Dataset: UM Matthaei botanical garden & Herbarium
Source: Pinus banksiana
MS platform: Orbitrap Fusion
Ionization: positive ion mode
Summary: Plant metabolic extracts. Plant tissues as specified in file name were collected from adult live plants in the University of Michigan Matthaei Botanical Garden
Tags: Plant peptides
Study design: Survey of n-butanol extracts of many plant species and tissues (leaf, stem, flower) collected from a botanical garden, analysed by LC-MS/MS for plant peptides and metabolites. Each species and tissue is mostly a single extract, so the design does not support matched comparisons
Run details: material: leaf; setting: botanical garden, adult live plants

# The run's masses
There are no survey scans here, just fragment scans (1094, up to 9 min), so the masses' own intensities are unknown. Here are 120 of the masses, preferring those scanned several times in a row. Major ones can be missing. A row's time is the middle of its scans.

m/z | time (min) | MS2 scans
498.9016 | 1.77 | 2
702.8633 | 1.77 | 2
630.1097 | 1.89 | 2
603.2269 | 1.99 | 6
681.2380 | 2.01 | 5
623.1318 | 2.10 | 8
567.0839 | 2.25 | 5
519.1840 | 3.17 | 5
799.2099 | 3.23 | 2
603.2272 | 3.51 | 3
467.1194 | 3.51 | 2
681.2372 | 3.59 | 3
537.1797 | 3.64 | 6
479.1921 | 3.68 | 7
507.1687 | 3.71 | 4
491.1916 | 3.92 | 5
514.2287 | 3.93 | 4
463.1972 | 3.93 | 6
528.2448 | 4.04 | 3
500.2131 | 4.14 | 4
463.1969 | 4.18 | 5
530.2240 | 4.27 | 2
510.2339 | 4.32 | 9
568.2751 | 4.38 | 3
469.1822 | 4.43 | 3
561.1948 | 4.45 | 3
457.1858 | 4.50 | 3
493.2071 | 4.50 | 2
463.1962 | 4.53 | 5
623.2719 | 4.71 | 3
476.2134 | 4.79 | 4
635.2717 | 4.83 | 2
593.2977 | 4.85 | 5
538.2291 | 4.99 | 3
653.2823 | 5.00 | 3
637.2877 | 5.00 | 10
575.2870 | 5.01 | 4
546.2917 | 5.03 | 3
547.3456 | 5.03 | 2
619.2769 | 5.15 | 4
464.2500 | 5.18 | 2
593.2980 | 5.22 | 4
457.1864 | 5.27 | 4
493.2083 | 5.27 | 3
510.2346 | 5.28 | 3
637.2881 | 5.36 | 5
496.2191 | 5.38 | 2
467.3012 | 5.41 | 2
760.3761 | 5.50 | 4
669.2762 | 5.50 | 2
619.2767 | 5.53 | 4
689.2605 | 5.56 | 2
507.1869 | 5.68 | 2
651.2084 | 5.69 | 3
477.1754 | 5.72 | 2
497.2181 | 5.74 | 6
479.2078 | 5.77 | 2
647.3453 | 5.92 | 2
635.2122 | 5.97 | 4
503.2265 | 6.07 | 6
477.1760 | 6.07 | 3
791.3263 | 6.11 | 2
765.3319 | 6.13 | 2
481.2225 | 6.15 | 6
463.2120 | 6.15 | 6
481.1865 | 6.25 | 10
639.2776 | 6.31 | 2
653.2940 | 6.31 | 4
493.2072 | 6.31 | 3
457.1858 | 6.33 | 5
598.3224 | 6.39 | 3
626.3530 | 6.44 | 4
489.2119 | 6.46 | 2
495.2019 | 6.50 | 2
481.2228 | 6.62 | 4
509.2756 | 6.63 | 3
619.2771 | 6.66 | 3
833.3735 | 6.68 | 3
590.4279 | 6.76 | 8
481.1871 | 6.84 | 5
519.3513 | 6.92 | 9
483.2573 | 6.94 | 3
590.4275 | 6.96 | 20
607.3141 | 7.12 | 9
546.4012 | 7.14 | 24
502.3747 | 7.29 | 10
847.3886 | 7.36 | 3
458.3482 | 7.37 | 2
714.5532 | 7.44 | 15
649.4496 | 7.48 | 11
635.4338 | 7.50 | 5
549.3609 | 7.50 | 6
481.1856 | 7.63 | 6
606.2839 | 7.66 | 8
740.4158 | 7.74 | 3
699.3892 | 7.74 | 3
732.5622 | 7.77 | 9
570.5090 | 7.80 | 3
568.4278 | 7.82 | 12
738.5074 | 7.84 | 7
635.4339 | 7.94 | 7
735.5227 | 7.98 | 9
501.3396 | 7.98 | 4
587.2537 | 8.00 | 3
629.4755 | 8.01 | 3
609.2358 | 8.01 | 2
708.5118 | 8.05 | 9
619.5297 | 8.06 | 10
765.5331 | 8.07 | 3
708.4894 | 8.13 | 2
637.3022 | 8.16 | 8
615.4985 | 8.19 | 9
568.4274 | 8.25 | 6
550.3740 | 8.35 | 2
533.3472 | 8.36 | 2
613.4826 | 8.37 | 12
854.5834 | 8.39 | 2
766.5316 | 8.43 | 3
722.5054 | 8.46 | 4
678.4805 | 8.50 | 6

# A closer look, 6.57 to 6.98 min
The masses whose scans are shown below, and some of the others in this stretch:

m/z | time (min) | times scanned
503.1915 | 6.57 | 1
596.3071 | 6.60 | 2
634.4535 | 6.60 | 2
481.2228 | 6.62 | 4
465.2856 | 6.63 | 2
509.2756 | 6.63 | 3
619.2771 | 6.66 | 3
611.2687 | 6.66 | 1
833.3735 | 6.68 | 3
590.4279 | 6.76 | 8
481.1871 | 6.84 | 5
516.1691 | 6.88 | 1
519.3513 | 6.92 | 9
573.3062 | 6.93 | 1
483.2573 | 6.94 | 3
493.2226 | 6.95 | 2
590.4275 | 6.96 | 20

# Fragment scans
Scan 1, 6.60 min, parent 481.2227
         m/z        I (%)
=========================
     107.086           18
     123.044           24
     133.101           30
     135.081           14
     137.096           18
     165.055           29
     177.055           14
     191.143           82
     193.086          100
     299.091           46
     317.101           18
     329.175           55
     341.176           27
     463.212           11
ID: C28H33O7+; most likely C28H32O7 as [M+H]+. No structure assigned.
Annotated peaks: 107.086: C8H11+; 123.044: C7H7O2+; 133.101: C10H13+; 135.081: C9H11O+; 137.096: C9H13O+; 165.055: C9H9O3+; 177.055: C10H9O3+; 191.143: C13H19O+; 193.086: C11H13O3+; 299.091: C17H15O5+ loss of C11H18O2; 317.101: C17H17O6+ loss of C11H16O; 329.175: C20H25O4+ loss of C8H8O3; 341.176: C21H25O4+ loss of C7H8O3; 463.212: C28H31O6+ loss of H2O

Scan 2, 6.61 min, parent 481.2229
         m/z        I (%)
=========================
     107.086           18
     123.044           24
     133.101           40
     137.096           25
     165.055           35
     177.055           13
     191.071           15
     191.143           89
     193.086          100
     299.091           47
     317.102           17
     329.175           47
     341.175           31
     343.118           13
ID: C28H33O7+; most likely C28H32O7 as [M+H]+. No structure assigned.
Annotated peaks: 107.086: C8H11+; 123.044: C7H7O2+; 133.101: C10H13+; 137.096: C9H13O+; 165.055: C9H9O3+; 177.055: C10H9O3+; 191.071: C11H11O3+; 191.143: C13H19O+; 193.086: C11H13O3+; 299.091: C17H15O5+ loss of C11H18O2; 317.102: C17H17O6+ loss of C11H16O; 329.175: C20H25O4+ loss of C8H8O3; 341.175: C21H25O4+ loss of C7H8O3; 343.118: C19H19O6+ loss of C9H14O

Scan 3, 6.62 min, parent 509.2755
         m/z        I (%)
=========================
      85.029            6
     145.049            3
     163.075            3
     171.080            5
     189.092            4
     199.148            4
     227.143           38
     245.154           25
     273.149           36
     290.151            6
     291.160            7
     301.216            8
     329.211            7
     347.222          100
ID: Tentative composition C27H41O9+.
Annotated peaks: 85.029: C4H5O2+; 171.080: C12H11O+; 227.143: C16H19O+; 245.154: C16H21O2+; 273.149: C17H21O3+; 291.160: C17H23O4+; 301.216: C20H29O2+; 329.211: C21H29O3+ loss of C6H12O6; 347.222: C21H31O4+ loss of C6H10O5

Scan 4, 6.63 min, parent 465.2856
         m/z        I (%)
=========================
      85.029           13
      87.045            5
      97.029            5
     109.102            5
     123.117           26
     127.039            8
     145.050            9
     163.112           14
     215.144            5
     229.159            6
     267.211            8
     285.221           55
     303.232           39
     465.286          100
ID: Tentative composition C26H41O7+. Class: Prenol lipids.
Annotated peaks: 85.029: C4H5O2+; 87.045: C4H7O2+; 97.029: C5H5O2+; 109.102: C8H13+; 123.117: C9H15+; 127.039: C6H7O3+; 145.050: C6H9O4+; 163.112: C11H15O+; 215.144: C15H19O+; 229.159: C16H21O+; 267.211: C20H27+ loss of C6H14O7; 285.221: C20H29O+ loss of C6H12O6; 303.232: C20H31O2+ loss of C6H10O5; 465.286: C26H41O7+ precursor
Candidates for C26H40O7 [M+H]+, with the chance of each: C=CC1(C)CCC2=C(C1)C(=O)CC1C2(C)CCC(OC2OC(CO)C(O)C(O)C2O)C1(C)C (in silico), p=0.14; other, p=0.86

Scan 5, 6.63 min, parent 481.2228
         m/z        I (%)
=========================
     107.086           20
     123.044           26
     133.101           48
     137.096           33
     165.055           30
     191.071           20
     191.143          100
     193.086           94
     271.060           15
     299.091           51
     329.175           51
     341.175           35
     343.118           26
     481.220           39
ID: C28H33O7+; most likely C28H32O7 as [M+H]+. No structure assigned.
Annotated peaks: 107.086: C8H11+; 123.044: C7H7O2+; 133.101: C10H13+; 137.096: C9H13O+; 165.055: C9H9O3+; 191.071: C11H11O3+; 191.143: C13H19O+; 193.086: C11H13O3+; 271.060: C15H11O5+; 299.091: C17H15O5+ loss of C11H18O2; 329.175: C20H25O4+ loss of C8H8O3; 341.175: C21H25O4+ loss of C7H8O3; 343.118: C19H19O6+ loss of C9H14O; 481.220: C28H33O7+ precursor

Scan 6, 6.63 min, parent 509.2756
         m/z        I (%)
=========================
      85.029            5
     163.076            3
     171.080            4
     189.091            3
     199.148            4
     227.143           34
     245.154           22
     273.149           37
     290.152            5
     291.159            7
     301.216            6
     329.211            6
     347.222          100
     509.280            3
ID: Tentative composition C27H41O9+.
Annotated peaks: 85.029: C4H5O2+; 227.143: C16H19O+; 245.154: C16H21O2+; 273.149: C17H21O3+; 291.159: C17H23O4+; 301.216: C20H29O2+; 329.211: C21H29O3+ loss of C6H12O6; 347.222: C21H31O4+ loss of C6H10O5; 509.280: C27H41O9+ precursor

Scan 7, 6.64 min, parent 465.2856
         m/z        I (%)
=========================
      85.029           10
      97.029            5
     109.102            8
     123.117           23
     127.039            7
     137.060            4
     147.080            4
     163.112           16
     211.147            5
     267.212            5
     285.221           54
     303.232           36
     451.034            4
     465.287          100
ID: Tentative composition C26H41O7+. Class: Prenol lipids.
Annotated peaks: 85.029: C4H5O2+; 97.029: C5H5O2+; 109.102: C8H13+; 123.117: C9H15+; 127.039: C6H7O3+; 137.060: C8H9O2+; 147.080: C10H11O+; 163.112: C11H15O+; 211.147: C16H19+; 267.212: C20H27+ loss of C6H14O7; 285.221: C20H29O+ loss of C6H12O6; 303.232: C20H31O2+ loss of C6H10O5; 465.287: C26H41O7+ precursor
Candidates for C26H40O7 [M+H]+, with the chance of each: C=CC1(C)CCC2=C(C1)C(=O)CC1C2(C)CCC(OC2OC(CO)C(O)C(O)C2O)C1(C)C (in silico), p=0.14; other, p=0.86

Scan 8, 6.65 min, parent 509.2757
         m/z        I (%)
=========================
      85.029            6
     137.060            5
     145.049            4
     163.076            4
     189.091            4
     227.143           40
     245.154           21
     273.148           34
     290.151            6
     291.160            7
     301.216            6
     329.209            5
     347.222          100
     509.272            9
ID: Tentative composition C27H41O9+.
Annotated peaks: 85.029: C4H5O2+; 137.060: C8H9O2+; 163.076: C10H11O2+; 189.091: C12H13O2+; 227.143: C16H19O+; 245.154: C16H21O2+; 273.148: C17H21O3+; 291.160: C17H23O4+; 301.216: C20H29O2+; 347.222: C21H31O4+ loss of C6H10O5; 509.272: C27H41O9+ precursor

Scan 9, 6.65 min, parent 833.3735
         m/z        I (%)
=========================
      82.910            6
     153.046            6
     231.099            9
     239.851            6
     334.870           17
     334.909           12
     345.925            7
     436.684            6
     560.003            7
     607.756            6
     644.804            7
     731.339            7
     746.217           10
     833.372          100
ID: Tentative composition C41H62KO15+. Another ion of the same compound would help confirm this.

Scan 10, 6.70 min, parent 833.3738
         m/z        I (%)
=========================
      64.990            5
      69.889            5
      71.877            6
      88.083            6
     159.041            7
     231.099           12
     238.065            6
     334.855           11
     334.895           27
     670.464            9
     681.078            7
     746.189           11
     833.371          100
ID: Tentative composition C41H62KO15+. Another ion of the same compound would help confirm this.

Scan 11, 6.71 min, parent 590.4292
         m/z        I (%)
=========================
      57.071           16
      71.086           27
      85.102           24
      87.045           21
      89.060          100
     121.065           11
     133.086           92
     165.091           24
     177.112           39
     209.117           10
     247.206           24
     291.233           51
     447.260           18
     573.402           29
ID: Tentatively CCCCCCCCCc1ccc(OCCOCCOCCOCCOCCOCCOCCOCCO)cc1 or a related isomer (C31H56O9, [M+NH4]+). Class: Phenol ethers.
Annotated peaks: 57.071: C4H9+; 71.086: C5H11+; 85.102: C6H13+; 87.045: C4H7O2+; 121.065: C8H9O+; 165.091: C10H13O2+; 209.117: C12H17O3+; 247.206: C17H27O+; 291.233: C19H31O2+; 447.260: C22H39O9+ loss of C9H21N; 573.402: C31H57O9+ loss of NH3
Candidates for C31H56O9 [M+NH4]+, with the chance of each: CCCCCCCCCc1ccc(OCCOCCOCCOCCOCCOCCOCCOCCO)cc1, p=0.42; CCCCCCC(C)(C)c1ccc(OCCOCCOCCOCCOCCOCCOCCOCCO)cc1, p=0.07; CCC(C)CCC(CC)c1ccc(OCCOCCOCCOCCOCCOCCOCCOCCO)cc1, p=0.03; other, p=0.48

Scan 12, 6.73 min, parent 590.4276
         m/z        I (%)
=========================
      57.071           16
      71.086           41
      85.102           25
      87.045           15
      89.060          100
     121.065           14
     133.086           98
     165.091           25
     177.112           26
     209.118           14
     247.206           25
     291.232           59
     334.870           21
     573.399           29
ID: Tentatively CCCCCCCCCc1ccc(OCCOCCOCCOCCOCCOCCOCCOCCO)cc1 or a related isomer (C31H56O9, [M+NH4]+). Class: Phenol ethers.
Annotated peaks: 57.071: C4H9+; 71.086: C5H11+; 85.102: C6H13+; 87.045: C4H7O2+; 121.065: C8H9O+; 165.091: C10H13O2+; 209.118: C12H17O3+; 247.206: C17H27O+; 291.232: C19H31O2+; 573.399: C31H57O9+ loss of NH3
Candidates for C31H56O9 [M+NH4]+, with the chance of each: CCCCCCCCCc1ccc(OCCOCCOCCOCCOCCOCCOCCOCCO)cc1, p=0.42; CCCCCCC(C)(C)c1ccc(OCCOCCOCCOCCOCCOCCOCCOCCO)cc1, p=0.07; CCC(C)CCC(CC)c1ccc(OCCOCCOCCOCCOCCOCCOCCOCCO)cc1, p=0.03; other, p=0.48

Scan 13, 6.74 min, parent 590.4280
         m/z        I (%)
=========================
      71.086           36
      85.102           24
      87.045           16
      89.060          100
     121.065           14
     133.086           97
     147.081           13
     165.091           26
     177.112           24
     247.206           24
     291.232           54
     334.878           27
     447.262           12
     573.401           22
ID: Tentatively CCCCCCCCCc1ccc(OCCOCCOCCOCCOCCOCCOCCOCCO)cc1 or a related isomer (C31H56O9, [M+NH4]+). Class: Phenol ethers.
Annotated peaks: 71.086: C5H11+; 85.102: C6H13+; 87.045: C4H7O2+; 121.065: C8H9O+; 147.081: C10H11O+; 165.091: C10H13O2+; 247.206: C17H27O+; 291.232: C19H31O2+; 447.262: C22H39O9+ loss of C9H21N; 573.401: C31H57O9+ loss of NH3
Candidates for C31H56O9 [M+NH4]+, with the chance of each: CCCCCCCCCc1ccc(OCCOCCOCCOCCOCCOCCOCCOCCO)cc1, p=0.42; CCCCCCC(C)(C)c1ccc(OCCOCCOCCOCCOCCOCCOCCOCCO)cc1, p=0.07; CCC(C)CCC(CC)c1ccc(OCCOCCOCCOCCOCCOCCOCCOCCO)cc1, p=0.03; other, p=0.48

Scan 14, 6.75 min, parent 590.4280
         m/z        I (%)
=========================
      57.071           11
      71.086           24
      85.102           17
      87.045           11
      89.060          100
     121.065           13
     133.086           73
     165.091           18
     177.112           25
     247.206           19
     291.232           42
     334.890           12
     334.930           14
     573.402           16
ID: Tentatively CCCCCCCCCc1ccc(OCCOCCOCCOCCOCCOCCOCCOCCO)cc1 or a related isomer (C31H56O9, [M+NH4]+). Class: Phenol ethers.
Annotated peaks: 57.071: C4H9+; 71.086: C5H11+; 85.102: C6H13+; 87.045: C4H7O2+; 121.065: C8H9O+; 165.091: C10H13O2+; 247.206: C17H27O+; 291.232: C19H31O2+; 573.402: C31H57O9+ loss of NH3
Candidates for C31H56O9 [M+NH4]+, with the chance of each: CCCCCCCCCc1ccc(OCCOCCOCCOCCOCCOCCOCCOCCO)cc1, p=0.30; CCCCCCC(C)(C)c1ccc(OCCOCCOCCOCCOCCOCCOCCOCCO)cc1, p=0.20; other, p=0.50

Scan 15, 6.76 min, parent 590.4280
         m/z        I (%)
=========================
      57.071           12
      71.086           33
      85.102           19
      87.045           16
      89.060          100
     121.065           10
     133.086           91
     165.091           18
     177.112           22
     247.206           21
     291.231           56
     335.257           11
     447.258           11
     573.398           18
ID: Tentatively CCCCCCCCCc1ccc(OCCOCCOCCOCCOCCOCCOCCOCCO)cc1 or a related isomer (C31H56O9, [M+NH4]+). Class: Phenol ethers.
Annotated peaks: 57.071: C4H9+; 71.086: C5H11+; 85.102: C6H13+; 87.045: C4H7O2+; 121.065: C8H9O+; 165.091: C10H13O2+; 247.206: C17H27O+; 291.231: C19H31O2+; 447.258: C22H39O9+ loss of C9H21N; 573.398: C31H57O9+ loss of NH3
Candidates for C31H56O9 [M+NH4]+, with the chance of each: CCCCCCCCCc1ccc(OCCOCCOCCOCCOCCOCCOCCOCCO)cc1, p=0.42; CCCCCCC(C)(C)c1ccc(OCCOCCOCCOCCOCCOCCOCCOCCO)cc1, p=0.07; CCC(C)CCC(CC)c1ccc(OCCOCCOCCOCCOCCOCCOCCOCCO)cc1, p=0.03; other, p=0.48

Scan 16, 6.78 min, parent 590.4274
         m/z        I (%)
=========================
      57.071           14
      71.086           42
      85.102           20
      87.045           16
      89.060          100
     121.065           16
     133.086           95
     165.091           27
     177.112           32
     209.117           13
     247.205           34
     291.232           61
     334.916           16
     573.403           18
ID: Tentatively CCCCCCCCCc1ccc(OCCOCCOCCOCCOCCOCCOCCOCCO)cc1 or a related isomer (C31H56O9, [M+NH4]+). Class: Phenol ethers.
Annotated peaks: 57.071: C4H9+; 71.086: C5H11+; 85.102: C6H13+; 87.045: C4H7O2+; 121.065: C8H9O+; 165.091: C10H13O2+; 209.117: C12H17O3+; 247.205: C17H27O+; 291.232: C19H31O2+; 573.403: C31H57O9+ loss of NH3
Candidates for C31H56O9 [M+NH4]+, with the chance of each: CCCCCCCCCc1ccc(OCCOCCOCCOCCOCCOCCOCCOCCO)cc1, p=0.42; CCCCCCC(C)(C)c1ccc(OCCOCCOCCOCCOCCOCCOCCOCCO)cc1, p=0.07; CCC(C)CCC(CC)c1ccc(OCCOCCOCCOCCOCCOCCOCCOCCO)cc1, p=0.03; other, p=0.48

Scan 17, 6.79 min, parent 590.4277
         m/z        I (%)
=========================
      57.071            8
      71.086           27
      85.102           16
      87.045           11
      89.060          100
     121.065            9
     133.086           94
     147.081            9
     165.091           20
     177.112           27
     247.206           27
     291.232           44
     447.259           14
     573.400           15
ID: Tentatively CCCCCCCCCc1ccc(OCCOCCOCCOCCOCCOCCOCCOCCO)cc1 or a related isomer (C31H56O9, [M+NH4]+). Class: Phenol ethers.
Annotated peaks: 57.071: C4H9+; 71.086: C5H11+; 85.102: C6H13+; 87.045: C4H7O2+; 121.065: C8H9O+; 147.081: C10H11O+; 165.091: C10H13O2+; 247.206: C17H27O+; 291.232: C19H31O2+; 447.259: C22H39O9+ loss of C9H21N; 573.400: C31H57O9+ loss of NH3
Candidates for C31H56O9 [M+NH4]+, with the chance of each: CCCCCCCCCc1ccc(OCCOCCOCCOCCOCCOCCOCCOCCO)cc1, p=0.30; CCCCCCC(C)(C)c1ccc(OCCOCCOCCOCCOCCOCCOCCOCCO)cc1, p=0.20; other, p=0.50

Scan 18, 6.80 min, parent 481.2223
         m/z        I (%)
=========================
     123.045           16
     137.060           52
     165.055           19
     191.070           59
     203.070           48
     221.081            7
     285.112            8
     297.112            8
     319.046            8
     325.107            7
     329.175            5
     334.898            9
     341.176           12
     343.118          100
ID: Tentative composition C28H33O7+. This scan alone may not settle the call.
Annotated peaks: 123.045: C7H7O2+; 137.060: C8H9O2+; 165.055: C9H9O3+; 191.070: C11H11O3+; 203.070: C12H11O3+; 221.081: C12H13O4+; 285.112: C17H17O4+ loss of C11H16O3; 297.112: C18H17O4+ loss of C10H16O3; 325.107: C19H17O5+ loss of C9H16O2; 329.175: C20H25O4+ loss of C8H8O3; 341.176: C21H25O4+ loss of C7H8O3; 343.118: C19H19O6+ loss of C9H14O

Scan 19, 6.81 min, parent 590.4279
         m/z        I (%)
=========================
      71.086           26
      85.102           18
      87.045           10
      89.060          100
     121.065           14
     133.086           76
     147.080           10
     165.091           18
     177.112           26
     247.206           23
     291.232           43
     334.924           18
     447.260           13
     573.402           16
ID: Tentatively CCCCCCCCCc1ccc(OCCOCCOCCOCCOCCOCCOCCOCCO)cc1 or a related isomer (C31H56O9, [M+NH4]+). Class: Phenol ethers.
Annotated peaks: 71.086: C5H11+; 85.102: C6H13+; 87.045: C4H7O2+; 121.065: C8H9O+; 147.080: C10H11O+; 165.091: C10H13O2+; 247.206: C17H27O+; 291.232: C19H31O2+; 447.260: C22H39O9+ loss of C9H21N; 573.402: C31H57O9+ loss of NH3
Candidates for C31H56O9 [M+NH4]+, with the chance of each: CCCCCCCCCc1ccc(OCCOCCOCCOCCOCCOCCOCCOCCO)cc1, p=0.42; CCCCCCC(C)(C)c1ccc(OCCOCCOCCOCCOCCOCCOCCOCCO)cc1, p=0.07; CCC(C)CCC(CC)c1ccc(OCCOCCOCCOCCOCCOCCOCCOCCO)cc1, p=0.03; other, p=0.48

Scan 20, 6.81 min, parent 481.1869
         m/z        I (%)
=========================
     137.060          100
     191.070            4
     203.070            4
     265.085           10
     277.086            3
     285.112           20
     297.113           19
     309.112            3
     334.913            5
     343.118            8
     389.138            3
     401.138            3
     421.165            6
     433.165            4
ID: Tentative composition C27H29O8+.
Annotated peaks: 137.060: C8H9O2+; 191.070: C11H11O3+; 265.085: C17H13O3+; 285.112: C17H17O4+ loss of C10H12O4; 297.113: C18H17O4+ loss of C9H12O4; 343.118: C19H19O6+ loss of C8H10O2; 421.165: C25H25O6+ loss of C2H4O2

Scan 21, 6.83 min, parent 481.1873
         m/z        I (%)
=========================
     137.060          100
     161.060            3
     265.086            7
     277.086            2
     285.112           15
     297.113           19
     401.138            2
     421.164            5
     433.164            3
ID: Tentative composition C27H29O8+.
Annotated peaks: 137.060: C8H9O2+; 265.086: C17H13O3+; 285.112: C17H17O4+ loss of C10H12O4; 297.113: C18H17O4+ loss of C9H12O4; 421.164: C25H25O6+ loss of C2H4O2

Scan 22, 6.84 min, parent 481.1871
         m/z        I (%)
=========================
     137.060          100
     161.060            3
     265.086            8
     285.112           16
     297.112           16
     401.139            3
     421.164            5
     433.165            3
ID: Tentative composition C27H29O8+.
Annotated peaks: 137.060: C8H9O2+; 265.086: C17H13O3+; 285.112: C17H17O4+ loss of C10H12O4; 297.112: C18H17O4+ loss of C9H12O4; 421.164: C25H25O6+ loss of C2H4O2

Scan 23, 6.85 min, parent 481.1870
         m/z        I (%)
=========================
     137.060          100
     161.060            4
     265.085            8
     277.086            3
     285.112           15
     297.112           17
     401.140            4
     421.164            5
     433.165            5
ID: Tentative composition C27H29O8+.
Annotated peaks: 137.060: C8H9O2+; 265.085: C17H13O3+; 285.112: C17H17O4+ loss of C10H12O4; 297.112: C18H17O4+ loss of C9H12O4; 421.164: C25H25O6+ loss of C2H4O2; 433.165: C26H25O6+ loss of CH4O2

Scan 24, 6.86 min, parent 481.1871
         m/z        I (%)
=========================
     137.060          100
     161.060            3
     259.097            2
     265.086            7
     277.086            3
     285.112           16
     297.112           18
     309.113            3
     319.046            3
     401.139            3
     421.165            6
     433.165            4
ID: Tentative composition C27H29O8+.
Annotated peaks: 137.060: C8H9O2+; 265.086: C17H13O3+; 285.112: C17H17O4+ loss of C10H12O4; 297.112: C18H17O4+ loss of C9H12O4; 421.165: C25H25O6+ loss of C2H4O2

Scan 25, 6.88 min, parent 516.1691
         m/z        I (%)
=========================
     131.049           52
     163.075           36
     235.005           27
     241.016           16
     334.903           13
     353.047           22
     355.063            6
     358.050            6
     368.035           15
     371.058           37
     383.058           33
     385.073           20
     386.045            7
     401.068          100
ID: Formula candidates: C26H30NO8S+ 0.56. If C26H30NO8S+: assigned ions: 401.068 C20H17O7S+, 385.073 C20H17O6S+, 383.058 C20H15O6S+, 371.058 C19H15O6S+, 355.063 C19H15O5S+, 353.047 C19H13O5S+, 235.005 C11H7O4S+, 163.075 C10H11O2+, 131.049 C9H7O+.

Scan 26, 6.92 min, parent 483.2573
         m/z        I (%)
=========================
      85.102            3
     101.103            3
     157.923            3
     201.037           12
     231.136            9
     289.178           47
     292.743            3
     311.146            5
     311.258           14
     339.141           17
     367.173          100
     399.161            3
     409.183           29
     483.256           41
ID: Formula candidates: C23H40NaO9+ 0.16.

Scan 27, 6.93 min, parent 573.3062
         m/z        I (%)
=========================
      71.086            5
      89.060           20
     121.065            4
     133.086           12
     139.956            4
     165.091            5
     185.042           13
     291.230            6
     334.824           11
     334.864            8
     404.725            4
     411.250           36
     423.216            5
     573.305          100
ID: By mass alone: 133.086 C6H13O3+, 121.065 C8H9O+, 89.060 C4H9O2+, 71.086 C5H11+. Commonly read as 133.086 (polyethylene glycol unit), 89.060 (polyethylene glycol unit), though other structures fit.

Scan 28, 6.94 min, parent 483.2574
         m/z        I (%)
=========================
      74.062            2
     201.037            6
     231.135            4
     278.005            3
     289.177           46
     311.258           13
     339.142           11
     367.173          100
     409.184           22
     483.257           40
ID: Formula candidates: C23H40NaO9+ 0.22.

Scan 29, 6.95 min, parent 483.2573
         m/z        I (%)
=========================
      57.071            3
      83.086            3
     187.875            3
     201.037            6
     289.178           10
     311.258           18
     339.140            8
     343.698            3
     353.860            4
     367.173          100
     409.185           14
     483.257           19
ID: Formula candidates: C23H40NaO9+ 0.25.

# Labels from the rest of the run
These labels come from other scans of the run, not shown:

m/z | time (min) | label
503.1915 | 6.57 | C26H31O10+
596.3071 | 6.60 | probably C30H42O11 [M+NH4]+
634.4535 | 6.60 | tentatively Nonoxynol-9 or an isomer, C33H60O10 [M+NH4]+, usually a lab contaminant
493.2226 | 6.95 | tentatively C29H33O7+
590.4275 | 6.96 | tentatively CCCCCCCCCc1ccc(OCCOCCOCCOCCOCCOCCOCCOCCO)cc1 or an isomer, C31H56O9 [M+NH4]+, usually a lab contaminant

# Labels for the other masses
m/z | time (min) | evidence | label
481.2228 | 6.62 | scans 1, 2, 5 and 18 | probably C28H32O7 [M+H]+
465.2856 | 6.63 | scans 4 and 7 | tentatively C26H41O7+
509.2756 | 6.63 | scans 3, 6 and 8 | tentatively C27H41O9+
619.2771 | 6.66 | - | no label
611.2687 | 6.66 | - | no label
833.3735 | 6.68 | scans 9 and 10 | tentatively C41H62KO15+
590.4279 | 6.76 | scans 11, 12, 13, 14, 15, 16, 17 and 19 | tentatively CCCCCCCCCc1ccc(OCCOCCOCCOCCOCCOCCOCCOCCO)cc1 or an isomer, C31H56O9 [M+NH4]+, usually a lab contaminant
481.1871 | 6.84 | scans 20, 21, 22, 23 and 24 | tentatively C27H29O8+
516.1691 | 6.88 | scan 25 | no label
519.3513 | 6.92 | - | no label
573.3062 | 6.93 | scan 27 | no label
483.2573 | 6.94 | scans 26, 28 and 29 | no label